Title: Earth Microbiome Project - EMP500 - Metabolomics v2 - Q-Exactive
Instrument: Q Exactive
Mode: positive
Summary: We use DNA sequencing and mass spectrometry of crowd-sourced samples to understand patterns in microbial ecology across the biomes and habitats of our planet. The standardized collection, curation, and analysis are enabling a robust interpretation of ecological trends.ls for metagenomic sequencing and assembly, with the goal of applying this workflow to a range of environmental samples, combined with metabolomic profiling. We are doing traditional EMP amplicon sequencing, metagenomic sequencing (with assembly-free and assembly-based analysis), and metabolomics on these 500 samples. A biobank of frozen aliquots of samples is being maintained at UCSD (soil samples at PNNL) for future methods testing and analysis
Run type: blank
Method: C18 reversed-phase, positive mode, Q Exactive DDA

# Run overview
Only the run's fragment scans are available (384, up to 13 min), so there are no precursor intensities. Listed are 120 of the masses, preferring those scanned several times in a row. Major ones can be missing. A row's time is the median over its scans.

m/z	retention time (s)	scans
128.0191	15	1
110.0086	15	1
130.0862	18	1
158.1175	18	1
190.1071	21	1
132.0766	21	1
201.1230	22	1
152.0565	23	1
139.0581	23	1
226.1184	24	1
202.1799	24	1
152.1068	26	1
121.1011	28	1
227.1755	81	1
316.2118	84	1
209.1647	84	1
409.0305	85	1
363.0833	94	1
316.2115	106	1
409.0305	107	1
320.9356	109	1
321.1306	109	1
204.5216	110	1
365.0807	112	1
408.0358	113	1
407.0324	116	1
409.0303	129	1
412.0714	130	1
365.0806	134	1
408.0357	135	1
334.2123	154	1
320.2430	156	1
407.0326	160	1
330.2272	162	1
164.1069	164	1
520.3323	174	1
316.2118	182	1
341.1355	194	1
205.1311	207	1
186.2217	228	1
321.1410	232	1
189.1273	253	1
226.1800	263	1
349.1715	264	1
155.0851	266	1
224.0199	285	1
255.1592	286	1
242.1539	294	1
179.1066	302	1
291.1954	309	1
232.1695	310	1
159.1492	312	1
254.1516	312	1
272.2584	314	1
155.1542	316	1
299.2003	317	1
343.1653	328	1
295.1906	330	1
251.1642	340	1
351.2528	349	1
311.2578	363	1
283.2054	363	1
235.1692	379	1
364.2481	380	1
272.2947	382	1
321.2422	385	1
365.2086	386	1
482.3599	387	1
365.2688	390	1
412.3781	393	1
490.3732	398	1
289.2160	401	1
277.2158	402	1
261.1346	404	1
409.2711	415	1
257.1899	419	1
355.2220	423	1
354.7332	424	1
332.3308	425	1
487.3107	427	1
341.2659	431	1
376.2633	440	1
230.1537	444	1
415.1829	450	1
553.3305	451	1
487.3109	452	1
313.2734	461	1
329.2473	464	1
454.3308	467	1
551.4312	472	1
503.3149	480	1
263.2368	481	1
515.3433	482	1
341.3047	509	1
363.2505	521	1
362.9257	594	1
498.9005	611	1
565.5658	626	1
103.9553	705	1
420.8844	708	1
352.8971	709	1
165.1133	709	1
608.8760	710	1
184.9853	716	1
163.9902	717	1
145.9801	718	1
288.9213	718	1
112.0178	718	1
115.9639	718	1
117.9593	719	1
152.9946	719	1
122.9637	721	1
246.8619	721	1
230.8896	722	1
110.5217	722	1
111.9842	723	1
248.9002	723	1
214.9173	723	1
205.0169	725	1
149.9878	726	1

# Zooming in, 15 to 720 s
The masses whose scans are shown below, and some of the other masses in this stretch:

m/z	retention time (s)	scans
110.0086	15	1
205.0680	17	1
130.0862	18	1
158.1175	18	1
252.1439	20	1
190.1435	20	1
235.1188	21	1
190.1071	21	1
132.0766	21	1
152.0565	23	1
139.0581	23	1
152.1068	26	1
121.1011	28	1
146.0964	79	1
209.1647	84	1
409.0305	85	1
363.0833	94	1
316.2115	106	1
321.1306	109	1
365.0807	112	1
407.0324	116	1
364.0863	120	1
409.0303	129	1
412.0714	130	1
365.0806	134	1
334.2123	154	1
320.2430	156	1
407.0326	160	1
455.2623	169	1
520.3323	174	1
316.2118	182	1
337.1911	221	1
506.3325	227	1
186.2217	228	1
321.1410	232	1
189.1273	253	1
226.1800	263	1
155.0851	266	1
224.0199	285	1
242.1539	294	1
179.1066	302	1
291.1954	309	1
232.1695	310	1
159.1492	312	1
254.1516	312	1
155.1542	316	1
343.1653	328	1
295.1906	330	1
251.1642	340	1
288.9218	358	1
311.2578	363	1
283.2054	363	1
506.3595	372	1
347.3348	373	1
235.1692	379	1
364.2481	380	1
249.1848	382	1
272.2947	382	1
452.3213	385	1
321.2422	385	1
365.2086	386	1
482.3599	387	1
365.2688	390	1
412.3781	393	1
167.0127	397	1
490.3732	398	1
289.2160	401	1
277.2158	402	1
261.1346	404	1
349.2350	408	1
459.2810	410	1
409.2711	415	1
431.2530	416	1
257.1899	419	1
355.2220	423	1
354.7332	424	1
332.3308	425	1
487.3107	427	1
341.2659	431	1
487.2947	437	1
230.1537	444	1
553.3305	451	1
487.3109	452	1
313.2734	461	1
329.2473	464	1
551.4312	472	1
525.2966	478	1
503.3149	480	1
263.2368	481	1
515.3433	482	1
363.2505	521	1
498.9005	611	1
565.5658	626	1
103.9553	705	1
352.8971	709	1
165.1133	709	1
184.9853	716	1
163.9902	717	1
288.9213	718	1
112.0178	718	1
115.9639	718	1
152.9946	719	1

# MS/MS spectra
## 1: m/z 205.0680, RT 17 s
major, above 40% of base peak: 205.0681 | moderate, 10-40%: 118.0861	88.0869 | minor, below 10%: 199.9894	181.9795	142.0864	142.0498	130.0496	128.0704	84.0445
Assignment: Ion formula probably C6H14NaO6+. This spectrum alone may not be enough to confirm it.

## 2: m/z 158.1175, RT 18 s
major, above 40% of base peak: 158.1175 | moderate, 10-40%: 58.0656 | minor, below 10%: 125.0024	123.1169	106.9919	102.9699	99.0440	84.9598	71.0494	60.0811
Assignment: The ion is C8H16NO2+. (p = 1.00).
Fragment ions:
- 158.1175 C8H16NO2+ (precursor)
- 99.0440 C5H7O2+
- 71.0494 C4H7O+
- 60.0811 C3H10N+
- 58.0656 C3H8N+
Ranked candidates for C8H15NO2 [M+H]+:
- N-(3-hydroxypropyl)-3-methylbut-2-enamide, CC(C)=CC(=O)NCCCO 6%
- N-(3-hydroxypropyl)-2-methylbut-2-enamide, CC=C(C)C(=O)NCCCO 4%
- other 90%

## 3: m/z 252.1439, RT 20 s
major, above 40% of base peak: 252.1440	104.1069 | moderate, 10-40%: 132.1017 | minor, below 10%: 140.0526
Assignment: Ion formula probably C10H22NO6+. (p = 0.80).
Fragment ions:
- 252.1440 C10H22NO6+ (precursor)
- 132.1017 C6H14NO2+
- 104.1069 C5H14NO+

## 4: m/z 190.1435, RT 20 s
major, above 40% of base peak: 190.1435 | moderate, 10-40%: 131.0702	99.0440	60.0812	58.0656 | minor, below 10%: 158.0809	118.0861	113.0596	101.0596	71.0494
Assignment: The ion is C9H20NO3+. (p = 1.00).
Fragment ions:
- 190.1435 C9H20NO3+ (precursor)
- 131.0702 C6H11O3+
- 118.0861 C5H12NO2+
- 113.0596 C6H9O2+
- 101.0596 C5H9O2+
- 99.0440 C5H7O2+
- 71.0494 C4H7O+
- 60.0812 C3H10N+
- 58.0656 C3H8N+
Ranked candidates for C9H20NO3 [M]+:
- COC(=O)CCC(O)C[N+](C)(C)C (in silico) 9%
- COC(=O)CC(O)CC[N+](C)(C)C (in silico) 6%
- other 85%

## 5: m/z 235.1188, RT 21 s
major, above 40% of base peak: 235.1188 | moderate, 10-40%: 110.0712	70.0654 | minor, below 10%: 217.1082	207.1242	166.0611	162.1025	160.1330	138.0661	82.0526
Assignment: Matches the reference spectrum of Cyclo(his-pro). Formula C11H14N4O2, ion [M+H]+, structure O=C1NC(Cc2cnc[nH]2)C(=O)N2CCCC12.
Fragment ions:
- 235.1188 C11H15N4O2+ (precursor)
- 217.1082 C11H13N4O+
- 207.1242 C10H15N4O+
- 166.0611 C7H8N3O2+
- 162.1025 C9H12N3+
- 138.0661 C6H8N3O+
- 110.0712 C5H8N3+
- 70.0654 C4H8N+

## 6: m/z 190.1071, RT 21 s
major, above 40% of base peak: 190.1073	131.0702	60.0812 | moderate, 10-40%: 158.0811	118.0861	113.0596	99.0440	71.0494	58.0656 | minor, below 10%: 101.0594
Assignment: The ion is C8H16NO4+. (p = 0.99).
Fragment ions:
- 190.1073 C8H16NO4+ (precursor)
- 158.0811 C7H12NO3+
- 131.0702 C6H11O3+
- 118.0861 C5H12NO2+
- 113.0596 C6H9O2+
- 101.0594 C5H9O2+
- 99.0440 C5H7O2+
- 71.0494 C4H7O+
- 60.0812 C3H10N+
- 58.0656 C3H8N+

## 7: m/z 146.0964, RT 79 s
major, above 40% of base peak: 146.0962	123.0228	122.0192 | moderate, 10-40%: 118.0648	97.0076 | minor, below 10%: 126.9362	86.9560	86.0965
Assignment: Ion formula probably C10H12N+. Another ion of the same compound would help confirm this.

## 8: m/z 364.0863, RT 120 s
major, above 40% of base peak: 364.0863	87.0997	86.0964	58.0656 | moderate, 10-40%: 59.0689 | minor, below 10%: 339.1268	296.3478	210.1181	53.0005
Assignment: Fragments with one fitting formula: 86.0964 C5H12N+, 58.0656 C3H8N+. Possible markers: 86.0964 (leucine or isoleucine immonium).

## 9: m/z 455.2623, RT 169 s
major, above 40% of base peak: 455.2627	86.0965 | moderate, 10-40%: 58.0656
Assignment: Tentatively O=C1CCCN1CCC(CC(CCN1CCCC1=O)N1CCCC1=O)N1CCCC1=O (C23H36N4O4, [M+Na]+). Another ion of the same compound would help confirm this. (p = 0.63).
Fragment ions:
- 455.2627 C23H36N4NaO4+ (precursor)
- 86.0965 C5H12N+
- 58.0656 C3H8N+

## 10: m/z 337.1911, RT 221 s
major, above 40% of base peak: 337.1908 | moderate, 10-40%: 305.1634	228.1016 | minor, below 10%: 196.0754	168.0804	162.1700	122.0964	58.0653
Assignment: The ion is C21H25N2O2+. (p = 1.00).
Fragment ions:
- 337.1908 C21H25N2O2+ (precursor)
- 228.1016 C14H14NO2+
- 196.0754 C13H10NO+
- 168.0804 C12H10N+
- 122.0964 C8H12N+
- 58.0653 C3H8N+

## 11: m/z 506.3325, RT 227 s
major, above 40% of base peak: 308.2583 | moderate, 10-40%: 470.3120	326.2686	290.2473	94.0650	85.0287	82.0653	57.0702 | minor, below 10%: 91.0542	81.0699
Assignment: Ion C25H48NO9+, likely [M+H]+ of C25H47NO9; structure open. (p = 0.87).
Fragment ions:
- 470.3120 C25H44NO7+
- 326.2686 C19H36NO3+
- 308.2583 C19H34NO2+
- 94.0650 C6H8N+
- 91.0542 C7H7+
- 85.0287 C4H5O2+
- 82.0653 C5H8N+
- 81.0699 C6H9+
- 57.0702 C4H9+

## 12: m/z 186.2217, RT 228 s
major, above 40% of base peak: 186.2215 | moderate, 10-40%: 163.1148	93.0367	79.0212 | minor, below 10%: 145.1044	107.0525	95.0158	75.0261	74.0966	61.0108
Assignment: Fragments with one fitting formula: 74.0966 C4H12N+.

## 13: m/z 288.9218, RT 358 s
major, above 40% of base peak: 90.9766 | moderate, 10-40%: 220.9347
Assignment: Reads as inorganic or metal-containing ion. (p = 0.65)

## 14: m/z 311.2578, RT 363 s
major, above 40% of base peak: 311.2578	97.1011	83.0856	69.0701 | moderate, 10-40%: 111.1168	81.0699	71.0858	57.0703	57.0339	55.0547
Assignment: Ion C19H35O3+, likely [M+H-H2O]+ of C19H36O4; structure open. (p = 0.87). Likely class: Glycerolipids.
Fragment ions:
- 311.2578 C19H35O3+ (precursor)
- 111.1168 C8H15+
- 97.1011 C7H13+
- 83.0856 C6H11+
- 81.0699 C6H9+
- 71.0858 C5H11+
- 69.0701 C5H9+
- 57.0703 C4H9+
- 57.0339 C3H5O+
- 55.0547 C4H7+

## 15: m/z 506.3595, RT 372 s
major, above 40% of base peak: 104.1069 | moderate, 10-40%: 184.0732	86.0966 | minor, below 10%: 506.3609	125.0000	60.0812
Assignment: Likely the lipid LPC O-18:2 (C26H52NO6P, [M+H]+). (p = 0.78).
Fragment ions:
- 506.3609 C26H53NO6P+ (precursor)
- 184.0732 C5H15NO4P+
- 125.0000 C2H6O4P+
- 104.1069 C5H14NO+
- 86.0966 C5H12N+
- 60.0812 C3H10N+

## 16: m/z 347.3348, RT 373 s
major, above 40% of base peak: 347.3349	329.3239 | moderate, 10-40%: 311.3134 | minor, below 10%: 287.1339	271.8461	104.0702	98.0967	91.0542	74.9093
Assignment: Ion formula probably C20H44NO3+. What was isolated is the M+1 isotope of that ion.

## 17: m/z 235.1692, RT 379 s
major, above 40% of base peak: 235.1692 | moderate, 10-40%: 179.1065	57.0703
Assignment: [M+H]+ of C15H22O2, probably 3,5-Ditert-butyl-4-hydroxybenzaldehyde, CC(C)(C)c1cc(C=O)cc(C(C)(C)C)c1O. (p = 0.88).
Fragment ions:
- 235.1692 C15H23O2+ (precursor)
- 179.1065 C11H15O2+
- 57.0703 C4H9+
Ranked candidates for C15H22O2 [M+H]+:
- 3,5-Ditert-butyl-4-hydroxybenzaldehyde, CC(C)(C)c1cc(C=O)cc(C(C)(C)C)c1O 88%
- 3,5-Di-tert-butylsalicylaldehyde, CC(C)(C)c1cc(C=O)c(O)c(C(C)(C)C)c1 6%
- other 6%

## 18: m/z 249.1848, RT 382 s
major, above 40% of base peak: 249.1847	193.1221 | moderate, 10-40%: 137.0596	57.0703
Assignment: [M+H]+ of C16H24O2, probably 3',5'-Bis(tert-butyl)-4'-hydroxyacetophenone, CC(=O)c1cc(C(C)(C)C)c(O)c(C(C)(C)C)c1. (p = 0.76).
Fragment ions:
- 249.1847 C16H25O2+ (precursor)
- 193.1221 C12H17O2+
- 137.0596 C8H9O2+
- 57.0703 C4H9+
Ranked candidates for C16H24O2 [M+H]+:
- 3',5'-Bis(tert-butyl)-4'-hydroxyacetophenone, CC(=O)c1cc(C(C)(C)C)c(O)c(C(C)(C)C)c1 76%
- 1-(3,5-ditert-butyl-2-hydroxyphenyl)ethanone, CC(=O)c1cc(C(C)(C)C)cc(C(C)(C)C)c1O 3%
- 7-tert-butyl-2,2,8-trimethyl-3,4-dihydrochromen-6-ol, Cc1c2c(cc(O)c1C(C)(C)C)CCC(C)(C)O2 3%
- other 18%

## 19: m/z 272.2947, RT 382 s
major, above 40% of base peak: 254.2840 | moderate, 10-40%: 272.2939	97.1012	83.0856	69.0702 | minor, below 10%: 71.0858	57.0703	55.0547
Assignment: Tentatively the lipid SPB 17:0;O (C17H37NO, [M+H]+). (p = 0.80).
Fragment ions:
- 272.2939 C17H38NO+ (precursor)
- 254.2840 C17H36N+
- 97.1012 C7H13+
- 83.0856 C6H11+
- 71.0858 C5H11+
- 69.0702 C5H9+
- 57.0703 C4H9+
- 55.0547 C4H7+

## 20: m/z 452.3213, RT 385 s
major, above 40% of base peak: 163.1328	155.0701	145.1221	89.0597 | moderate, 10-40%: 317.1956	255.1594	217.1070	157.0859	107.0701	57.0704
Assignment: [M+NH4]+ of C22H42O8, probably Bis[2-(2-butoxyethoxy)ethyl] hexandioate, CCCCOCCOCCOC(=O)CCCCC(=O)OCCOCCOCCCC. (p = 0.71).
Fragment ions:
- 217.1070 C10H17O5+
- 163.1328 C8H19O3+
- 157.0859 C8H13O3+
- 155.0701 C8H11O3+
- 145.1221 C8H17O2+
- 107.0701 C4H11O3+
- 89.0597 C4H9O2+
- 57.0704 C4H9+
Ranked candidates for C22H42O8 [M+NH4]+:
- Bis[2-(2-butoxyethoxy)ethyl] hexandioate, CCCCOCCOCCOC(=O)CCCCC(=O)OCCOCCOCCCC 71%
- bis[2-(2-butoxyethoxy)ethyl] 2-propylpropanedioate, CCCCOCCOCCOC(=O)C(CCC)C(=O)OCCOCCOCCCC 3%
- other 26%

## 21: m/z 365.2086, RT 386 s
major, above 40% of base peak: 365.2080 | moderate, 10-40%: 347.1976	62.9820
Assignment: Ion formula probably C22H30NaO3+. A better scan would help confirm this.

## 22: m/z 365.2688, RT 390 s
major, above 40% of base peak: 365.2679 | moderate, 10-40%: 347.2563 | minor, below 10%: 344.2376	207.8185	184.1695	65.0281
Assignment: The ion is C22H37O4+. A better scan would help confirm this.

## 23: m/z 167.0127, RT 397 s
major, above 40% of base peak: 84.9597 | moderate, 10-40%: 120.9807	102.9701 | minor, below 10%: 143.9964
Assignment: Reads as inorganic or metal-containing ion. (p = 0.80)

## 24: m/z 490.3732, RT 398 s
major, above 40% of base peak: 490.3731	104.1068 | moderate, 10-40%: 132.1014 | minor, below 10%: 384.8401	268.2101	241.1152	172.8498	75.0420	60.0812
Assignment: Ion C26H52NO7+, likely [M+H]+ of C26H51NO7; structure open. (p = 0.75).
Fragment ions:
- 490.3731 C26H52NO7+ (precursor)
- 132.1014 C6H14NO2+
- 104.1068 C5H14NO+
- 60.0812 C3H10N+

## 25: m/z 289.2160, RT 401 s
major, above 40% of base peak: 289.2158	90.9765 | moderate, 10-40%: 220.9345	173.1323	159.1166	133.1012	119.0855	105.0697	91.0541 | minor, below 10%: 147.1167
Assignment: The ion is C19H29O2+. Much of the strong signal is not assigned to this ion.

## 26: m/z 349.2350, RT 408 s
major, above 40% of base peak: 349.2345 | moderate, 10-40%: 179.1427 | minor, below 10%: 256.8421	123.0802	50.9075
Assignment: Ion formula probably C19H34NaO4+. A better scan would help confirm this. (p = 0.73).
Fragment ions:
- 349.2345 C19H34NaO4+ (precursor)
- 179.1427 C12H19O+
- 123.0802 C8H11O+

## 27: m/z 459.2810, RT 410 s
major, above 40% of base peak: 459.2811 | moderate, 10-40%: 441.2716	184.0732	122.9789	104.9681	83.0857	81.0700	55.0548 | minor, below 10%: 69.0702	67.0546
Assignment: Neutral losses: H2O to 441.2716. Fragments with one fitting formula: 83.0857 C6H11+, 81.0700 C6H9+, 69.0702 C5H9+, 67.0546 C5H7+. Candidate ion formulas, none certain: C21H39N4O7+ 0.25.

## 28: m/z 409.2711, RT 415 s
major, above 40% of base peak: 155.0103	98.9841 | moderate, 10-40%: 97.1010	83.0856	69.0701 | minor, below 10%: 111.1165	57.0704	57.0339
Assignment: Ion C20H42O6P+, likely [M+H]+ of C20H41O6P; structure open. (p = 0.86).
Fragment ions:
- 155.0103 C3H8O5P+
- 111.1165 C8H15+
- 98.9841 H4O4P+
- 97.1010 C7H13+
- 83.0856 C6H11+
- 69.0701 C5H9+
- 57.0704 C4H9+
- 57.0339 C3H5O+

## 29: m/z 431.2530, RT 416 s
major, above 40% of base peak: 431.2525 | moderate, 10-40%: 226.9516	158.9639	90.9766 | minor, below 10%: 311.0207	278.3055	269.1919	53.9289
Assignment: Elutes with scan 28, and the two masses fit one molecule, C20H41O6P, as [M+H]+ there and [M+Na]+ here. So this ion is probably C20H41NaO6P+.

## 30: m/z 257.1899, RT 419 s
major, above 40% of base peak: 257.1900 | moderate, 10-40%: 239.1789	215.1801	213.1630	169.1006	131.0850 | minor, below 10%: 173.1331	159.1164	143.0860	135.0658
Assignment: Tentatively the lipid FA 18:5 (C18H26O2, [M+H-H2O]+). (p = 0.59).
Fragment ions:
- 257.1900 C18H25O+ (precursor)
- 239.1789 C18H23+
- 215.1801 C16H23+
- 213.1630 C16H21+
- 173.1331 C13H17+
- 169.1006 C13H13+
- 159.1164 C12H15+
- 143.0860 C11H11+
- 131.0850 C10H11+

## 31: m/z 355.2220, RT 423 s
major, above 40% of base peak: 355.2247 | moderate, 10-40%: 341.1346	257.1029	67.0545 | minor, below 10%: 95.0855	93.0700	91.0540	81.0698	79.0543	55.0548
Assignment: Fragments with one fitting formula: 95.0855 C7H11+, 93.0700 C7H9+, 91.0540 C7H7+, 81.0698 C6H9+, 79.0543 C6H7+, 67.0545 C5H7+. Possible markers: 91.0540 (benzyl or tropylium).

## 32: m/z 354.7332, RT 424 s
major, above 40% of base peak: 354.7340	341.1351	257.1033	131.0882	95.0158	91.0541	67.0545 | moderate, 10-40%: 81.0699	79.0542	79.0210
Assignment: Fragments with one fitting formula: 91.0541 C7H7+, 81.0699 C6H9+, 79.0542 C6H7+, 67.0545 C5H7+. Possible markers: 91.0541 (benzyl or tropylium).

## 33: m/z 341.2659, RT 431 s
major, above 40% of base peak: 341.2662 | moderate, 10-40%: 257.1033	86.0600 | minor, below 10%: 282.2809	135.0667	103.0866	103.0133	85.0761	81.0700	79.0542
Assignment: The ion is C18H38NaO4+. Another ion of the same compound would help confirm this.

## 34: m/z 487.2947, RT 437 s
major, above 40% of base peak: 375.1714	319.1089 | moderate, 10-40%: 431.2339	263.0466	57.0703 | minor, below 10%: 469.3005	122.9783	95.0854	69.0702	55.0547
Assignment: Tentatively CC(C)(C)c1cc2c(c(C(C)(C)C)c1)OP(=O)(O)Oc1c(cc(C(C)(C)C)cc1C(C)(C)C)C2 (C29H43O4P, [M+H]+). (p = 0.52).
Fragment ions:
- 431.2339 C25H36O4P+
- 375.1714 C21H28O4P+
- 319.1089 C17H20O4P+
- 263.0466 C13H12O4P+
- 95.0854 C7H11+
- 69.0702 C5H9+
- 57.0703 C4H9+
- 55.0547 C4H7+
Ranked candidates for C29H43O4P [M+H]+:
- CC(C)(C)c1cc2c(c(C(C)(C)C)c1)OP(=O)(O)Oc1c(cc(C(C)(C)C)cc1C(C)(C)C)C2 52%
- CC(C)(C)c1ccc2c(C(C)(C)C)c1Cc1c(C(C)(C)C)ccc(c1C(C)(C)C)OP(=O)(O)O2 4%
- COP1(=O)Oc2c(cc(C(C)(C)C)cc2C(C)(C)C)-c2cc(C(C)(C)C)cc(C(C)(C)C)c2O1 4%
- CC(C)(C)c1cc2c(c(C(C)(C)C)c1)Cc1c(cc(C(C)(C)C)cc1C(C)(C)C)OP(=O)(O)O2 4%
- other 36%

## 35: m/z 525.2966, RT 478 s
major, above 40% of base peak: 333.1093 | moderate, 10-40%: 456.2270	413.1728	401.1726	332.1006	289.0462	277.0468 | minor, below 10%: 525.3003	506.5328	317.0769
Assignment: Ion C33H42NaO4+, likely [M+Na]+ of C33H42O4; structure open. (p = 0.85).
Fragment ions:
- 525.3003 C33H42NaO4+ (precursor)
- 456.2270 C28H33NaO4+•
- 413.1728 C25H26NaO4+
- 401.1726 C24H26NaO4+
- 333.1093 C19H18NaO4+
- 289.0462 C16H10NaO4+
- 277.0468 C15H10NaO4+
Ranked candidates for C33H42O4 [M+Na]+:
- Nemorosone, CC(C)=CCC1=C(O)C2(CC=C(C)C)CC(CC=C(C)C)C(C)(C)C(C(=O)c3ccccc3)(C1=O)C2=O 7%
- 7-epiclusianone, CC(C)=CCC1CC2(CC=C(C)C)C(=O)C(C(=O)c3ccccc3)=C(O)C(CC=C(C)C)(C2=O)C1(C)C 4%
- other 89%

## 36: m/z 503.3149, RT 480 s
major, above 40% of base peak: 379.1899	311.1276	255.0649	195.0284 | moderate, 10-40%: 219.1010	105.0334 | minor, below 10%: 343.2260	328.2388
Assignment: Appears at about the same time as scan 35, and together they fit one molecule, C33H42O4, as [M+Na]+ there and [M+H]+ here. That would make the ion C33H43O4+.
Fragment ions:
- 379.1899 C24H27O4+
- 343.2260 C22H31O3+
- 311.1276 C19H19O4+
- 255.0649 C15H11O4+
- 219.1010 C13H15O3+
- 105.0334 C7H5O+

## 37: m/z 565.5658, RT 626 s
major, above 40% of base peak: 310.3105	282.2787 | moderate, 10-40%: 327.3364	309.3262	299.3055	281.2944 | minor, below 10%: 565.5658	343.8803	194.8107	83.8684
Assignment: Likely N-[2-(hexadecanoylamino)ethyl]octadecanamide, CCCCCCCCCCCCCCCCCC(=O)NCCNC(=O)CCCCCCCCCCCCCCC or a close isomer (C36H72N2O2, [M+H]+). (p = 0.73).
Fragment ions:
- 565.5658 C36H73N2O2+ (precursor)
- 327.3364 C20H43N2O+
- 310.3105 C20H40NO+
- 309.3262 C20H41N2+
- 299.3055 C18H39N2O+
- 282.2787 C18H36NO+
- 281.2944 C18H37N2+

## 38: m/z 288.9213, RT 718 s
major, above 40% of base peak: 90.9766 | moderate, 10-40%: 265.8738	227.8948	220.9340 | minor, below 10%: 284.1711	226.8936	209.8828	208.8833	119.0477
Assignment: Reads as inorganic or metal-containing ion. (p = 0.80)

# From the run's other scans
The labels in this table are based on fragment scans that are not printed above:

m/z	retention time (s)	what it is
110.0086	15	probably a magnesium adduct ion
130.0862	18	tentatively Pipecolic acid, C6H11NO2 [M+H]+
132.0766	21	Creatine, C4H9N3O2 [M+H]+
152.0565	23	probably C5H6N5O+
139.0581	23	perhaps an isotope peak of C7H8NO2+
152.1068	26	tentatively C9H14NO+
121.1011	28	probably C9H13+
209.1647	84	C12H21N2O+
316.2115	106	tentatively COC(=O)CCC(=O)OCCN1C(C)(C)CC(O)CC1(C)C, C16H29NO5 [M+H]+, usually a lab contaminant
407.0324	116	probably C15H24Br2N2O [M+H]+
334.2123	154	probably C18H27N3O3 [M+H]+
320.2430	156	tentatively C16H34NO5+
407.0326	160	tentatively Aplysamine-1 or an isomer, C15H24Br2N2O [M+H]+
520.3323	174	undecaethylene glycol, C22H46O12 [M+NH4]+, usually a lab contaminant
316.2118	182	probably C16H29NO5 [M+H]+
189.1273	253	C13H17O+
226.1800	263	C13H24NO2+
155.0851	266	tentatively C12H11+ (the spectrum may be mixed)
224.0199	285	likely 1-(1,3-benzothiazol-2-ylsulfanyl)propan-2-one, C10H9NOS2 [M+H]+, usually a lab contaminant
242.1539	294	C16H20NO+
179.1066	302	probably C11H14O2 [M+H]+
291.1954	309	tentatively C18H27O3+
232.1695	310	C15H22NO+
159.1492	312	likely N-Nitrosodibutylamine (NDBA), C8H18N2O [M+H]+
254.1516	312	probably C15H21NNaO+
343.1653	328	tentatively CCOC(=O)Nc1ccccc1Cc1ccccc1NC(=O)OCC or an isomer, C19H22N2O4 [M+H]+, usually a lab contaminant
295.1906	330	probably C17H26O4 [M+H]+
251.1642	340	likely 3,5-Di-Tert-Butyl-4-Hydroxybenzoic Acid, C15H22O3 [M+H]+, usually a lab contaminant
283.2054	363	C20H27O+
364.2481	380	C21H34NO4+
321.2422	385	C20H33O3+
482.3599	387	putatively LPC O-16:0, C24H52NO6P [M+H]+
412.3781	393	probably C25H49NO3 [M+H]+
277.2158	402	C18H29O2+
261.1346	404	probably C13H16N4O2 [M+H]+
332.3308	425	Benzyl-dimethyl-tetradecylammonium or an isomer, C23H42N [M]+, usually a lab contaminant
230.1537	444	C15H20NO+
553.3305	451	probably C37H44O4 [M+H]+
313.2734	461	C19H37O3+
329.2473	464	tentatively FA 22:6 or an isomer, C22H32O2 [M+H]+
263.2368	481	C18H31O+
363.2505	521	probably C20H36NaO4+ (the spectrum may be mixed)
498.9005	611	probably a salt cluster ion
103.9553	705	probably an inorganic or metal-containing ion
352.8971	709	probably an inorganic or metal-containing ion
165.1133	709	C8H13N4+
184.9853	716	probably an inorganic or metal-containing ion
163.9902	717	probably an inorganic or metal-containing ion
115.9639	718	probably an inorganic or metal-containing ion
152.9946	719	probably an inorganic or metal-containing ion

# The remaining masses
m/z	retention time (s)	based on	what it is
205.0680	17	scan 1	tentatively C6H14NaO6+
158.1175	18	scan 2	C8H16NO2+
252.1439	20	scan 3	tentatively C10H22NO6+
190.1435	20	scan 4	C9H20NO3+
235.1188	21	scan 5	putatively Cyclo(his-pro), C11H14N4O2 [M+H]+
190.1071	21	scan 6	C8H16NO4+
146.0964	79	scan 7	tentatively C10H12N+
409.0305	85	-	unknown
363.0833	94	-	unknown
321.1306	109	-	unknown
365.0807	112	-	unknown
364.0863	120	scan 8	unknown
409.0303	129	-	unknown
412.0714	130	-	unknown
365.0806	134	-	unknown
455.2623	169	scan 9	tentatively O=C1CCCN1CCC(CC(CCN1CCCC1=O)N1CCCC1=O)N1CCCC1=O, C23H36N4O4 [M+Na]+, usually a lab contaminant
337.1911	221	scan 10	C21H25N2O2+
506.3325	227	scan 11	probably C25H47NO9 [M+H]+
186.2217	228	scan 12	unknown
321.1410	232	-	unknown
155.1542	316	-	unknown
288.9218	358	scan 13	probably an inorganic or metal-containing ion
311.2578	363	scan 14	probably C19H36O4 [M+H-H2O]+
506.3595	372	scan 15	likely LPC O-18:2, C26H52NO6P [M+H]+
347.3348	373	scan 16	perhaps an isotope peak of C20H44NO3+
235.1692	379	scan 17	likely 3,5-Ditert-butyl-4-hydroxybenzaldehyde, C15H22O2 [M+H]+, usually a lab contaminant
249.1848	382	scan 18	likely 3',5'-Bis(tert-butyl)-4'-hydroxyacetophenone, C16H24O2 [M+H]+, usually a lab contaminant
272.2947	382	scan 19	tentatively SPB 17:0;O, C17H37NO [M+H]+
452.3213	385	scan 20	likely Bis[2-(2-butoxyethoxy)ethyl] hexandioate, C22H42O8 [M+NH4]+, usually a lab contaminant
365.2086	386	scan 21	tentatively C22H30NaO3+
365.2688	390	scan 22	probably C22H37O4+
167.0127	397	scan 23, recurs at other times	probably an inorganic or metal-containing ion (perhaps background, or a peak's tail)
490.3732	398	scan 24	probably C26H51NO7 [M+H]+
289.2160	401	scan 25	probably C19H29O2+ (the spectrum may be mixed)
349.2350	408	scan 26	tentatively C19H34NaO4+
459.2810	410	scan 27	unknown
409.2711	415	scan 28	probably C20H41O6P [M+H]+
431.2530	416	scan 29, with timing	probably [M+Na]+ of the molecule that gives 409.2711 (C20H41O6P)
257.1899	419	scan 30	tentatively FA 18:5, C18H26O2 [M+H-H2O]+
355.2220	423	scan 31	unknown
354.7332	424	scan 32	unknown
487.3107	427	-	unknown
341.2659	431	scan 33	probably C18H38NaO4+
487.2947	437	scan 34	tentatively CC(C)(C)c1cc2c(c(C(C)(C)C)c1)OP(=O)(O)Oc1c(cc(C(C)(C)C)cc1C(C)(C)C)C2, C29H43O4P [M+H]+, usually a lab contaminant
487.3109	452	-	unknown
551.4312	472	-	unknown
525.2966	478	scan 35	probably C33H42O4 [M+Na]+
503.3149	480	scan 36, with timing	probably [M+H]+ of the molecule that gives 525.2966 (C33H42O4)
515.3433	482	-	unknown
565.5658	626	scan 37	likely N-[2-(hexadecanoylamino)ethyl]octadecanamide or an isomer, C36H72N2O2 [M+H]+, usually a lab contaminant
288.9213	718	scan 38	probably an inorganic or metal-containing ion
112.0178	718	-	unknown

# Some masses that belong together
- At 415 s, 2 masses probably come from one molecule, C20H41O6P: 409.2711 [M+H]+ and 431.2530 [M+Na]+.
- At 478 s, 2 masses probably come from one molecule, C33H42O4: 525.2966 [M+Na]+ and 503.3149 [M+H]+.